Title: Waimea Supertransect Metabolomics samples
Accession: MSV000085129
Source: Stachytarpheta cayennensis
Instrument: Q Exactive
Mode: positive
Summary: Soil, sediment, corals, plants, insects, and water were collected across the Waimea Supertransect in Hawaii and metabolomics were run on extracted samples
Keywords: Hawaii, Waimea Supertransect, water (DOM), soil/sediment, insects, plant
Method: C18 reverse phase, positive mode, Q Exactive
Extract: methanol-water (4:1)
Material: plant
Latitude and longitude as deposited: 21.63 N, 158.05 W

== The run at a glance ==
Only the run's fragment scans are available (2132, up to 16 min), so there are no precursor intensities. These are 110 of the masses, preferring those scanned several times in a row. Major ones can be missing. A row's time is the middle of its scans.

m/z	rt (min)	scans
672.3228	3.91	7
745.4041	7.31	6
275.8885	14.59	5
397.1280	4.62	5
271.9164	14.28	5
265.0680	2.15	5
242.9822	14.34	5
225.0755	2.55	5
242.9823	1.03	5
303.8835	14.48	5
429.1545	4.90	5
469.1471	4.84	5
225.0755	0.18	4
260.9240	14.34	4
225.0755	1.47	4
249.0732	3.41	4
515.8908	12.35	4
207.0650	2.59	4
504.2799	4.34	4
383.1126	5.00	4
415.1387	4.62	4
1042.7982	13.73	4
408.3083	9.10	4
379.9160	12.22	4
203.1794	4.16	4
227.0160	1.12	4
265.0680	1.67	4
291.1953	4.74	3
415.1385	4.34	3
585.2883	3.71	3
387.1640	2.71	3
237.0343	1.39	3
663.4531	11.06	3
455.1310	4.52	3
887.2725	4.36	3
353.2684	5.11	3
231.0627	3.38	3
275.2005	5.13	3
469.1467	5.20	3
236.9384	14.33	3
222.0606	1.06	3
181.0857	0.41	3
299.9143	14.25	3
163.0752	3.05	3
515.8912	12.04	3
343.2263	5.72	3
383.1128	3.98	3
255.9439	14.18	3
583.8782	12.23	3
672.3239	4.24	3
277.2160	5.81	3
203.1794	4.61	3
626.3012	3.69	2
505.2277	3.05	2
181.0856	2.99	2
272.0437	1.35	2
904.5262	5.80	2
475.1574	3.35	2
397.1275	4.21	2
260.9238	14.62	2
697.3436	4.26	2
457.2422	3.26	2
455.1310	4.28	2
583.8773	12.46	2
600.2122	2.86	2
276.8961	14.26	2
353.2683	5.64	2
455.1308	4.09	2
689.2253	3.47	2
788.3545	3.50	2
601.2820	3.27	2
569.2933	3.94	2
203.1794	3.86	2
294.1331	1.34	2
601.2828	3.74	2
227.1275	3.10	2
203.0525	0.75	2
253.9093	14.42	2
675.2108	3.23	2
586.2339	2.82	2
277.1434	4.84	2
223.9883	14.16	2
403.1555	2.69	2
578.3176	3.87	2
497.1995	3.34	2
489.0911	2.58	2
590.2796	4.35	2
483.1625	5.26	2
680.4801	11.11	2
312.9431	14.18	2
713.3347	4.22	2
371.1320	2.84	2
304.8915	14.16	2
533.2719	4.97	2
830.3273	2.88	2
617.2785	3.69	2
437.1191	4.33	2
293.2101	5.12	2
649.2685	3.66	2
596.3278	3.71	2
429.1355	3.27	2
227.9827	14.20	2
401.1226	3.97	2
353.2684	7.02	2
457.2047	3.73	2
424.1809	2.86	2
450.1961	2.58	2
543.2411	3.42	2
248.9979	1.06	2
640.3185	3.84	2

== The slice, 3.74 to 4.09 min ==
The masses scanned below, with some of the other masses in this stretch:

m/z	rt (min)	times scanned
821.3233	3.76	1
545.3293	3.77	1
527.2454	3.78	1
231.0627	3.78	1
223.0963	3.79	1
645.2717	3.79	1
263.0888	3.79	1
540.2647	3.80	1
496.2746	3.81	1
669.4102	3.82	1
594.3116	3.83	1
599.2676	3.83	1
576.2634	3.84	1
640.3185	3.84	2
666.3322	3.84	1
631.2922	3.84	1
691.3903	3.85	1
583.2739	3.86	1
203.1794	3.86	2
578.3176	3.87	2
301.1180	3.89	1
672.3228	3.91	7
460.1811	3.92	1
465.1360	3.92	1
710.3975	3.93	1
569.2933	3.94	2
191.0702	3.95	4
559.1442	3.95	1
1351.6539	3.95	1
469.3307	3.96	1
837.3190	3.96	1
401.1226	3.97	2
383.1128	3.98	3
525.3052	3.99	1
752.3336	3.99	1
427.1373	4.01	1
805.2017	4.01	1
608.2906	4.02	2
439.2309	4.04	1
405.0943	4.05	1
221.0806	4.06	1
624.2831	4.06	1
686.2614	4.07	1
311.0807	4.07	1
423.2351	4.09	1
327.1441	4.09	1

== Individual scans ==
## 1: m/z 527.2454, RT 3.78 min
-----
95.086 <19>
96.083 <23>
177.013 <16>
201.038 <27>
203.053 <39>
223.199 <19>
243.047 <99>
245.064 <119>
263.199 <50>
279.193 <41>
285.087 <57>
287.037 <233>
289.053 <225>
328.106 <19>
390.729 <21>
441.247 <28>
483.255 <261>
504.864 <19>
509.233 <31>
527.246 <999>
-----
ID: Ion C24H40NaO11+, likely [M+Na]+ of C24H40O11; structure open.
Annotated peaks: 95.086: C7H11+; 201.038: C6H10NaO6+; 203.053: C6H12NaO6+; 245.064: C8H14NaO7+; 263.199: C15H28NaO2+; 279.193: C15H28NaO3+; 287.037: C9H12NaO9+; 289.053: C9H14NaO9+; 441.247: C21H38NaO8+ loss of C3H2O3; 527.246: C24H40NaO11+ (precursor)

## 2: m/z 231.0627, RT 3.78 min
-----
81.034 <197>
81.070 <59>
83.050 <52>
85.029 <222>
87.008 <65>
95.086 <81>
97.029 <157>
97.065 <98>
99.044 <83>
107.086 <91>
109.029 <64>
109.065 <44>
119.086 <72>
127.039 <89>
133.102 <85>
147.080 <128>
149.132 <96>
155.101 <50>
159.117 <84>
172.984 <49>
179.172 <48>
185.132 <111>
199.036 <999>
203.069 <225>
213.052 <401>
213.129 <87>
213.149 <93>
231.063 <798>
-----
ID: Ion C11H12NaO4+, likely [M+Na]+ of C11H12O4; structure open. A better scan would help confirm this.
Annotated peaks: 81.034: C5H5O+ loss of C6H7NaO3; 81.070: C6H9+ loss of C5H3NaO4; 83.050: C5H7O+ loss of C6H5NaO3; 85.029: C4H5O2+ loss of C7H7NaO2; 87.008: C3H3O3+ loss of C8H9NaO; 95.086: C7H11+ loss of C4HNaO4; 97.029: C5H5O2+ loss of C6H7NaO2; 97.065: C6H9O+ loss of C5H3NaO3; 99.044: C5H7O2+ loss of C6H5NaO2; 107.086: C8H11+ loss of C3HNaO4; 109.029: C6H5O2+ loss of C5H7NaO2; 109.065: C7H9O+ loss of C4H3NaO3; 119.086: C9H11+ loss of C2HNaO4; 127.039: C6H7O3+ loss of C5H5NaO; 147.080: C10H11O+ loss of CHNaO3; 199.036: C10H8NaO3+ loss of CH4O; 203.069: C10H12NaO3+ loss of CO; 213.052: C11H10NaO3+ loss of H2O; 231.063: C11H12NaO4+ (precursor)

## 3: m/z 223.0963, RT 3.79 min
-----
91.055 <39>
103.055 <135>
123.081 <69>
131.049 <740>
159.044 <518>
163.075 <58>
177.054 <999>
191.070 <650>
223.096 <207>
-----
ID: Ion C12H15O4+, likely [M+H]+ of C12H14O4; structure open.
Annotated peaks: 103.055: C8H7+ loss of C4H8O4; 123.081: C8H11O+ loss of C4H4O3; 131.049: C9H7O+ loss of C3H8O3; 159.044: C10H7O2+; 163.075: C10H11O2+ loss of C2H4O2; 177.054: C10H9O3+ loss of C2H6O; 191.070: C11H11O3+ loss of CH4O; 223.096: C12H15O4+ (precursor)
Structure candidates for C12H14O4 [M+H]+, most likely first: dimethyl 2-benzylpropanedioate, COC(=O)C(Cc1ccccc1)C(=O)OC (6%); dimethyl 3,3a,6,6a-tetrahydropentalene-1,4-dicarboxylate, COC(=O)C1=CCC2C(C(=O)OC)=CCC12 (4%); none of these (90%)

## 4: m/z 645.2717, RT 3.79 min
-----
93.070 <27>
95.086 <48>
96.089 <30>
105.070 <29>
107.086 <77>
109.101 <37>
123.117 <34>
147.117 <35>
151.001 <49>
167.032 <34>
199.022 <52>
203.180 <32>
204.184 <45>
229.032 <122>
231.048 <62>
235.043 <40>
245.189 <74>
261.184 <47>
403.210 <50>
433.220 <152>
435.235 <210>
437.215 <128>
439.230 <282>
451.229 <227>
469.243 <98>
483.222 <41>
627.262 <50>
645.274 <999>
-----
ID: Ion C28H46NaO15+, likely [M+Na]+ of C28H46O15; structure open.
Annotated peaks: 93.070: C7H9+; 95.086: C7H11+; 105.070: C8H9+; 107.086: C8H11+; 109.101: C8H13+; 123.117: C9H15+; 147.117: C11H15+; 151.001: C5H4NaO4+; 167.032: C6H8NaO4+; 199.022: C6H8NaO6+; 203.180: C15H23+; 229.032: C7H10NaO7+; 231.048: C7H12NaO7+; 235.043: C6H12NaO8+; 245.189: C15H26NaO+; 261.184: C15H26NaO2+; 403.210: C21H32NaO6+; 433.220: C22H34NaO7+; 435.235: C22H36NaO7+; 437.215: C21H34NaO8+; 439.230: C21H36NaO8+; 469.243: C22H38NaO9+ loss of C6H8O6; 483.222: C22H36NaO10+ loss of C6H10O5; 627.262: C28H44NaO14+ loss of H2O; 645.274: C28H46NaO15+ (precursor)

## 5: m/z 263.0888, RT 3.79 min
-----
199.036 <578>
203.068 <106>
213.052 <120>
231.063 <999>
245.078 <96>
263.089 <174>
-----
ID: Best ion formula, uncertain: C12H16NaO5+. Possibly formed in the source.
Annotated peaks: 203.068: C10H12NaO3+ loss of C2H4O2; 231.063: C11H12NaO4+ loss of CH4O; 245.078: C12H14NaO4+ loss of H2O; 263.089: C12H16NaO5+ (precursor)

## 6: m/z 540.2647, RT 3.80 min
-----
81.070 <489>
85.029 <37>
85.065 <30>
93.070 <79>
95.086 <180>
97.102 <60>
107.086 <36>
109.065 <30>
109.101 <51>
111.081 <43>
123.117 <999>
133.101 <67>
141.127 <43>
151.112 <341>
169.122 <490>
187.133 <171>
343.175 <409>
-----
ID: Ion C23H42NO13+, likely [M+NH4]+ of C23H38O13; structure open.
Annotated peaks: 81.070: C6H9+; 93.070: C7H9+; 95.086: C7H11+; 97.102: C7H13+; 109.101: C8H13+; 111.081: C7H11O+; 123.117: C9H15+; 133.101: C10H13+; 141.127: C9H17O+; 151.112: C10H15O+; 169.122: C10H17O2+; 187.133: C10H19O3+; 343.175: C17H27O7+ loss of C6H15NO6

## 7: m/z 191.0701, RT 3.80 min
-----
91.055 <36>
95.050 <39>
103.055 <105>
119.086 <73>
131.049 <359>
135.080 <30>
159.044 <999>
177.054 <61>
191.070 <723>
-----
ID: The ion is C11H11O3+.
Annotated peaks: 103.055: C8H7+ loss of C3H4O3; 119.086: C9H11+ loss of C2O3; 131.049: C9H7O+ loss of C2H4O2; 159.044: C10H7O2+ loss of CH4O; 177.054: C10H9O3+ loss of CH2; 191.070: C11H11O3+ (precursor)

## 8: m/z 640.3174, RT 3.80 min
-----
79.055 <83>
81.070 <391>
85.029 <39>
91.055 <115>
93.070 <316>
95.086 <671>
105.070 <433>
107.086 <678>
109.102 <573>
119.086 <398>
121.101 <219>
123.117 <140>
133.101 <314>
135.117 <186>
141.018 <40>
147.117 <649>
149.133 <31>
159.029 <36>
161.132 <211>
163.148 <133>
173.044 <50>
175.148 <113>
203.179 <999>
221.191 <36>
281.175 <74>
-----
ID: Comes out with scan 4, and the two masses fit one molecule, C28H46O15, as [M+Na]+ there and [M+NH4]+ here. So this ion is probably C28H50NO15+.
Annotated peaks: 79.055: C6H7+; 81.070: C6H9+; 91.055: C7H7+; 93.070: C7H9+; 95.086: C7H11+; 105.070: C8H9+; 107.086: C8H11+; 109.102: C8H13+; 119.086: C9H11+; 121.101: C9H13+; 123.117: C9H15+; 133.101: C10H13+; 135.117: C10H15+; 141.018: C6H5O4+; 147.117: C11H15+; 161.132: C12H17+; 163.148: C12H19+; 173.044: C7H9O5+; 175.148: C13H19+; 203.179: C15H23+; 281.175: C16H25O4+

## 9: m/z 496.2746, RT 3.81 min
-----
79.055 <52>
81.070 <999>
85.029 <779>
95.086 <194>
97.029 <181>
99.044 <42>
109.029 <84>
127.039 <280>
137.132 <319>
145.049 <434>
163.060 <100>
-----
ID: Tentatively Jasminoside N, CC(C)=CCCC(C)=CCOC1OC(COC2OC(CO)C(O)C(O)C2O)C(O)C(O)C1O or a related isomer (C22H38O11, [M+NH4]+). Class: Prenol lipids.
Annotated peaks: 79.055: C6H7+; 81.070: C6H9+; 85.029: C4H5O2+; 95.086: C7H11+; 97.029: C5H5O2+; 99.044: C5H7O2+; 109.029: C6H5O2+; 127.039: C6H7O3+; 137.132: C10H17+; 145.049: C6H9O4+; 163.060: C6H11O5+
Structure candidates for C22H38O11 [M+NH4]+, most likely first: Jasminoside N, CC(C)=CCCC(C)=CCOC1OC(COC2OC(CO)C(O)C(O)C2O)C(O)C(O)C1O (12%); C=CC(C)(CCC=C(C)C)OC1OC(CO)C(OC2OC(CO)C(O)C(O)C2O)C(O)C1O (9%); CC(C)=CCCC(C)=CCOC1OC(CO)C(OC2OC(CO)C(O)C(O)C2O)C(O)C1O (6%); C=CC(C)(CCC=C(C)C)OC1OC(COC2OC(CO)C(O)C(O)C2O)C(O)C(O)C1O (in silico) (3%); none of these (70%)

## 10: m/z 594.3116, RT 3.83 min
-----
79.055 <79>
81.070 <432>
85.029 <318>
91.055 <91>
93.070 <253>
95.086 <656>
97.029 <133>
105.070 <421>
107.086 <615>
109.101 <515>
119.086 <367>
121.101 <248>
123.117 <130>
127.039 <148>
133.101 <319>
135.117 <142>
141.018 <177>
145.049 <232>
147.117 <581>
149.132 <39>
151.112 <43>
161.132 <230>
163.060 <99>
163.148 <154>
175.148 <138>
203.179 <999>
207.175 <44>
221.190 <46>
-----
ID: Ion C27H48NO13+, likely [M+NH4]+ of C27H44O13; structure open.
Annotated peaks: 79.055: C6H7+; 81.070: C6H9+; 85.029: C4H5O2+; 91.055: C7H7+; 93.070: C7H9+; 95.086: C7H11+; 97.029: C5H5O2+; 105.070: C8H9+; 107.086: C8H11+; 109.101: C8H13+; 119.086: C9H11+; 121.101: C9H13+; 123.117: C9H15+; 127.039: C6H7O3+; 133.101: C10H13+; 135.117: C10H15+; 141.018: C6H5O4+; 145.049: C6H9O4+; 147.117: C11H15+; 151.112: C10H15O+; 161.132: C12H17+; 163.060: C6H11O5+; 163.148: C12H19+; 175.148: C13H19+; 203.179: C15H23+; 207.175: C14H23O+; 221.190: C15H25O+

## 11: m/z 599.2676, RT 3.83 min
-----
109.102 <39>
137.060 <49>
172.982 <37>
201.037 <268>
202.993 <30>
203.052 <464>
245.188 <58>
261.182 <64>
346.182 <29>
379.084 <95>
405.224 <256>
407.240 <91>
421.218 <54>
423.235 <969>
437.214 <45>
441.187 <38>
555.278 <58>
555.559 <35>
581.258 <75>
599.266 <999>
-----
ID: Appears at about the same time as scan 10, and together they fit one molecule, C27H44O13, as [M+NH4]+ there and [M+Na]+ here. The ion is then C27H44NaO13+.
Annotated peaks: 109.102: C8H13+; 137.060: C8H9O2+; 201.037: C6H10NaO6+; 203.052: C6H12NaO6+; 245.188: C15H26NaO+; 261.182: C15H26NaO2+; 379.084: C12H20NaO12+; 405.224: C21H34NaO6+ loss of C6H10O7; 407.240: C21H36NaO6+ loss of C6H8O7; 423.235: C21H36NaO7+ loss of C6H8O6; 437.214: C21H34NaO8+ loss of C6H10O5; 555.278: C26H44NaO11+ loss of CO2; 581.258: C27H42NaO12+ loss of H2O; 599.266: C27H44NaO13+ (precursor)

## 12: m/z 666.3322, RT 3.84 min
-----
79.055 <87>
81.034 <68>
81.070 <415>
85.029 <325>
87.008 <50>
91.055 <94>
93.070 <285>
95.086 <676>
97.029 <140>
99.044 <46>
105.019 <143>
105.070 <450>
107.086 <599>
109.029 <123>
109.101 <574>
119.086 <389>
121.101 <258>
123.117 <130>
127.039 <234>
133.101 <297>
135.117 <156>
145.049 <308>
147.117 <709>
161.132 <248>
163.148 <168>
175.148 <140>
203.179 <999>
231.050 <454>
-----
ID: Ion C30H52NO15+, likely [M+NH4]+ of C30H48O15; structure open.
Annotated peaks: 79.055: C6H7+; 81.034: C5H5O+; 81.070: C6H9+; 85.029: C4H5O2+; 87.008: C3H3O3+; 91.055: C7H7+; 93.070: C7H9+; 95.086: C7H11+; 97.029: C5H5O2+; 99.044: C5H7O2+; 105.019: C3H5O4+; 105.070: C8H9+; 107.086: C8H11+; 109.029: C6H5O2+; 109.101: C8H13+; 119.086: C9H11+; 121.101: C9H13+; 123.117: C9H15+; 127.039: C6H7O3+; 133.101: C10H13+; 135.117: C10H15+; 145.049: C6H9O4+; 147.117: C11H15+; 161.132: C12H17+; 163.148: C12H19+; 175.148: C13H19+; 203.179: C15H23+; 231.050: C9H11O7+

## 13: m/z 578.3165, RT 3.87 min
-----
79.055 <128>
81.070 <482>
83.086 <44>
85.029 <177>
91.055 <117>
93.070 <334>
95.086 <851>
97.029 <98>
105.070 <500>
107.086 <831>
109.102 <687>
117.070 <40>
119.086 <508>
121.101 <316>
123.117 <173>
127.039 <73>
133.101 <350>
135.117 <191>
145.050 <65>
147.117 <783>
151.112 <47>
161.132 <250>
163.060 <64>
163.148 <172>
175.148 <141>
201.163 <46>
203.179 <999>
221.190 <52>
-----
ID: Ion C27H48NO12+, likely [M+NH4]+ of C27H44O12; structure open.
Annotated peaks: 79.055: C6H7+; 81.070: C6H9+; 83.086: C6H11+; 85.029: C4H5O2+; 91.055: C7H7+; 93.070: C7H9+; 95.086: C7H11+; 97.029: C5H5O2+; 105.070: C8H9+; 107.086: C8H11+; 109.102: C8H13+; 119.086: C9H11+; 121.101: C9H13+; 123.117: C9H15+; 127.039: C6H7O3+; 133.101: C10H13+; 135.117: C10H15+; 145.050: C6H9O4+; 147.117: C11H15+; 151.112: C10H15O+; 161.132: C12H17+; 163.060: C6H11O5+; 163.148: C12H19+; 175.148: C13H19+; 201.163: C15H21+; 203.179: C15H23+; 221.190: C15H25O+

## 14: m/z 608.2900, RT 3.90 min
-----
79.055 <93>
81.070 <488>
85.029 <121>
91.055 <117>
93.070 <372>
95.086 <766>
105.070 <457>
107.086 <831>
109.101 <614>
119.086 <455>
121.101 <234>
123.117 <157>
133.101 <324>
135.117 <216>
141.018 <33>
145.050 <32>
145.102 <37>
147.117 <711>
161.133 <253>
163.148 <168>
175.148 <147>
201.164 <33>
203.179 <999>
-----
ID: Ion C27H46NO14+, likely [M+NH4]+ of C27H42O14; structure open.
Annotated peaks: 79.055: C6H7+; 81.070: C6H9+; 85.029: C4H5O2+; 91.055: C7H7+; 93.070: C7H9+; 95.086: C7H11+; 105.070: C8H9+; 107.086: C8H11+; 109.101: C8H13+; 119.086: C9H11+; 121.101: C9H13+; 123.117: C9H15+; 133.101: C10H13+; 135.117: C10H15+; 147.117: C11H15+; 161.133: C12H17+; 163.148: C12H19+; 175.148: C13H19+; 203.179: C15H23+

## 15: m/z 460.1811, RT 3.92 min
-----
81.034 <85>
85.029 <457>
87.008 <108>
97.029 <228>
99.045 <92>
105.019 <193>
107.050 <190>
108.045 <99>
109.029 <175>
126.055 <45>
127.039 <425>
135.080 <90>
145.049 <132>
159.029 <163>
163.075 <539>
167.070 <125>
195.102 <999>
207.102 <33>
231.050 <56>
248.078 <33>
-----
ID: Ion C20H30NO11+, likely [M+NH4]+ of C20H26O11; structure open.
Annotated peaks: 81.034: C5H5O+; 85.029: C4H5O2+; 87.008: C3H3O3+; 97.029: C5H5O2+; 99.045: C5H7O2+; 105.019: C3H5O4+; 107.050: C7H7O+; 109.029: C6H5O2+; 127.039: C6H7O3+; 135.080: C9H11O+; 145.049: C6H9O4+; 159.029: C6H7O5+; 163.075: C10H11O2+; 167.070: C9H11O3+; 195.102: C11H15O3+; 231.050: C9H11O7+
Structure candidates for C20H26O11 [M+NH4]+, most likely first: C=CCc1cc(OC)c(OC2OC(COC(=O)CC(=O)O)C(O)C(O)C2O)c(OC)c1 (in silico) (11%); none of these (89%)

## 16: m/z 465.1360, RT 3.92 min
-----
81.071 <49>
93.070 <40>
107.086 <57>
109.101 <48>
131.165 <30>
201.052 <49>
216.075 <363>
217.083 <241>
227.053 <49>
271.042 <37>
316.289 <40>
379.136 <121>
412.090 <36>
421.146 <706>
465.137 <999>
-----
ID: Appears at about the same time as scan 15, and the two masses fit one molecule, C20H26O11, as [M+NH4]+ there and [M+Na]+ here. The ion is then C20H26NaO11+.
Annotated peaks: 81.071: C6H9+; 93.070: C7H9+; 107.086: C8H11+; 109.101: C8H13+; 201.052: C10H10NaO3+; 216.075: C11H13NaO3+•; 217.083: C11H14NaO3+; 227.053: C8H12NaO6+; 271.042: C9H12NaO8+ loss of C11H14O3; 379.136: C17H24NaO8+ loss of C3H2O3; 421.146: C19H26NaO9+ loss of CO2; 465.137: C20H26NaO11+ (precursor)
Structure candidates for C20H26O11 [M+Na]+, most likely first: CC=Cc1cc(OC)c(OC2OC(COC(=O)CC(=O)O)C(O)C(O)C2O)c(OC)c1 (in silico) (18%); none of these (82%)

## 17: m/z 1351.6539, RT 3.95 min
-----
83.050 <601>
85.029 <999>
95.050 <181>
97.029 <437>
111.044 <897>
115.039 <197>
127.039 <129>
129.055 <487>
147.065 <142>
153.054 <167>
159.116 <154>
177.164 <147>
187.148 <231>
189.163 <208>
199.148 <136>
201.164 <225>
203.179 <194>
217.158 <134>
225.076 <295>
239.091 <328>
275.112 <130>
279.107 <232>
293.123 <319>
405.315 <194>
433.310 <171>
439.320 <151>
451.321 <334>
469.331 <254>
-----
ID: The ion is C64H103O30+. Class: Prenol lipids.
Annotated peaks: 83.050: C5H7O+; 85.029: C4H5O2+; 95.050: C6H7O+; 97.029: C5H5O2+; 111.044: C6H7O2+; 115.039: C5H7O3+; 127.039: C6H7O3+; 129.055: C6H9O3+; 147.065: C6H11O4+; 153.054: C8H9O3+; 159.116: C12H15+; 177.164: C13H21+; 187.148: C14H19+; 189.163: C14H21+; 199.148: C15H19+; 201.164: C15H21+; 203.179: C15H23+; 217.158: C15H21O+; 225.076: C11H13O5+; 239.091: C12H15O5+; 275.112: C12H19O7+; 279.107: C11H19O8+; 293.123: C12H21O8+; 405.315: C29H41O+; 433.310: C30H41O2+; 451.321: C30H43O3+; 469.331: C30H45O4+

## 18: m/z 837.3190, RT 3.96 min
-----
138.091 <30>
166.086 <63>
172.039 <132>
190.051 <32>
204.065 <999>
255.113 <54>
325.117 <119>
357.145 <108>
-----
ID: Best ion formula, uncertain: C41H49N4O15+.
Annotated peaks: 166.086: C9H12NO2+; 172.039: C10H6NO2+; 204.065: C11H10NO3+; 255.113: C15H15N2O2+; 325.117: C15H19NO7+•; 357.145: C19H21N2O5+

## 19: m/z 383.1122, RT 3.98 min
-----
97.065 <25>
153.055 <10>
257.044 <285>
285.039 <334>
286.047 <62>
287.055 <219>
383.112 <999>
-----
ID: The ion is C21H19O7+.
Annotated peaks: 97.065: C6H9O+; 257.044: C14H9O5+ loss of C7H10O2; 285.039: C15H9O6+ loss of C6H10O; 286.047: C15H10O6+•; 287.055: C15H11O6+ loss of C6H8O; 383.112: C21H19O7+ (precursor)

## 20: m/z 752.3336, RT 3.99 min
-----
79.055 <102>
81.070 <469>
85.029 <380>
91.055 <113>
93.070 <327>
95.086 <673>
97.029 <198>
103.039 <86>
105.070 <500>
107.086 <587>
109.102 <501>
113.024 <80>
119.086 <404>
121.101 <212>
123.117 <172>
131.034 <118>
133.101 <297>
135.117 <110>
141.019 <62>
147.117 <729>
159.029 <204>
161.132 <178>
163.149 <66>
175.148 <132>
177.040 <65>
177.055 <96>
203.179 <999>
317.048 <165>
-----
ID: Ion C33H54NO18+, likely [M+NH4]+ of C33H50O18; structure open. Class: Prenol lipids.
Annotated peaks: 79.055: C6H7+; 81.070: C6H9+; 85.029: C4H5O2+; 91.055: C7H7+; 93.070: C7H9+; 95.086: C7H11+; 97.029: C5H5O2+; 103.039: C4H7O3+; 105.070: C8H9+; 107.086: C8H11+; 109.102: C8H13+; 113.024: C5H5O3+; 119.086: C9H11+; 121.101: C9H13+; 123.117: C9H15+; 131.034: C5H7O4+; 133.101: C10H13+; 135.117: C10H15+; 141.019: C6H5O4+; 147.117: C11H15+; 159.029: C6H7O5+; 161.132: C12H17+; 163.149: C12H19+; 175.148: C13H19+; 177.040: C6H9O6+; 177.055: C10H9O3+; 203.179: C15H23+

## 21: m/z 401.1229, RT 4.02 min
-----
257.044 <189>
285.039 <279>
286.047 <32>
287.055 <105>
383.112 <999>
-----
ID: Ion C21H21O8+, likely [M+H]+ of C21H20O8; structure open.
Annotated peaks: 257.044: C14H9O5+ loss of C7H12O3; 285.039: C15H9O6+ loss of C6H12O2; 287.055: C15H11O6+ loss of C6H10O2; 383.112: C21H19O7+ loss of H2O

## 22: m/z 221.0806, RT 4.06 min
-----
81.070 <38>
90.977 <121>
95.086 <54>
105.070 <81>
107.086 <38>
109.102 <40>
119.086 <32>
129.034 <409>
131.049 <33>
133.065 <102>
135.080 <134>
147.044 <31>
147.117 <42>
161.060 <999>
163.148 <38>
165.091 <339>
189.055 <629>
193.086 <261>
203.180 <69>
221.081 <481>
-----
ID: The ion is C12H13O4+.
Annotated peaks: 105.070: C8H9+ loss of C4H4O4; 129.034: C9H5O+ loss of C3H8O3; 133.065: C9H9O+ loss of C3H4O3; 135.080: C9H11O+ loss of C3H2O3; 161.060: C10H9O2+ loss of C2H4O2; 165.091: C10H13O2+ loss of C2O2; 189.055: C11H9O3+ loss of CH4O; 193.086: C11H13O3+ loss of CO; 221.081: C12H13O4+ (precursor)

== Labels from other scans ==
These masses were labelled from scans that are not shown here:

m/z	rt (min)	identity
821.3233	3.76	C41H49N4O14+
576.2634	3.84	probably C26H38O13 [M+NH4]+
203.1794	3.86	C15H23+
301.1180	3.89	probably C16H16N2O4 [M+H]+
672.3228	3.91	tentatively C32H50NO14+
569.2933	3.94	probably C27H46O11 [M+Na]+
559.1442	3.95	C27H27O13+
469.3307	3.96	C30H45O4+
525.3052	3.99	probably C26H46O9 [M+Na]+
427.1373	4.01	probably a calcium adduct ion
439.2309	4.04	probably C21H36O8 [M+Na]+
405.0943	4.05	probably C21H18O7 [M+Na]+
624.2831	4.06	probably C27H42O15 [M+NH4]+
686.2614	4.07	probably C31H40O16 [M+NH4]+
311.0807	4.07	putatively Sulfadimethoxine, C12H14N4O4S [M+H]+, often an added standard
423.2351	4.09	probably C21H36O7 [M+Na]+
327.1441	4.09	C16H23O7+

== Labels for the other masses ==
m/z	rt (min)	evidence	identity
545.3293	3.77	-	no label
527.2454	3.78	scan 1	probably C24H40O11 [M+Na]+
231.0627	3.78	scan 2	probably C11H12O4 [M+Na]+
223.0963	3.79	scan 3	probably C12H14O4 [M+H]+
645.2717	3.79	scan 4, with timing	probably [M+Na]+ of the molecule that gives 640.3185 (C28H46O15)
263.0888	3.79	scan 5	tentatively C12H16NaO5+
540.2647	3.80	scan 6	probably C23H38O13 [M+NH4]+
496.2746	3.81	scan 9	tentatively Jasminoside N or an isomer, C22H38O11 [M+NH4]+
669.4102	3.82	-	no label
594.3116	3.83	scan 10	probably C27H44O13 [M+NH4]+
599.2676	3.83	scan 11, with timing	probably [M+Na]+ of the molecule that gives 594.3116 (C27H44O13)
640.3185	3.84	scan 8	probably C28H46O15 [M+NH4]+
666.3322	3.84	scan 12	probably C30H48O15 [M+NH4]+
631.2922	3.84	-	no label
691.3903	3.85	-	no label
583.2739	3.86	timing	probably [M+Na]+ of the molecule that gives 578.3176 (C27H44O12)
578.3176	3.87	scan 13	probably C27H44O12 [M+NH4]+
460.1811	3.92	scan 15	probably C20H26O11 [M+NH4]+
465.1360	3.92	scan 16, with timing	probably [M+Na]+ of the molecule that gives 460.1811 (C20H26O11)
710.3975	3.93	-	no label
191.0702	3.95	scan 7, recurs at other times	C11H11O3+ (perhaps background, or a peak's tail)
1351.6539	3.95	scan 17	C64H103O30+
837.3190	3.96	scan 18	tentatively C41H49N4O15+
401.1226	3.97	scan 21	probably C21H20O8 [M+H]+
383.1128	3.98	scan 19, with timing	probably [M+H]+ of the molecule that gives 405.0943 (C21H18O7)
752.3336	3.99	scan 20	probably C33H50O18 [M+NH4]+
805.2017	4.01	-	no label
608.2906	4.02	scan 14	probably C27H42O14 [M+NH4]+
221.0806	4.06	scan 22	C12H13O4+

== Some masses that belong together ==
- At 3.83 min, 2 masses probably come from one molecule, C27H44O13: 594.3116 [M+NH4]+ and 599.2676 [M+Na]+.
- At 3.84 min, 2 masses probably come from one molecule, C28H46O15: 640.3185 [M+NH4]+ and 645.2717 [M+Na]+.
- At 3.87 min, 2 masses probably come from one molecule, C27H44O12: 578.3176 [M+NH4]+ and 583.2739 [M+Na]+.
- At 3.92 min, 2 masses probably come from one molecule, C20H26O11: 460.1811 [M+NH4]+ and 465.1360 [M+Na]+.
- At 4.05 min, 2 masses probably come from one molecule, C21H18O7: 405.0943 [M+Na]+ and 383.1128 [M+H]+.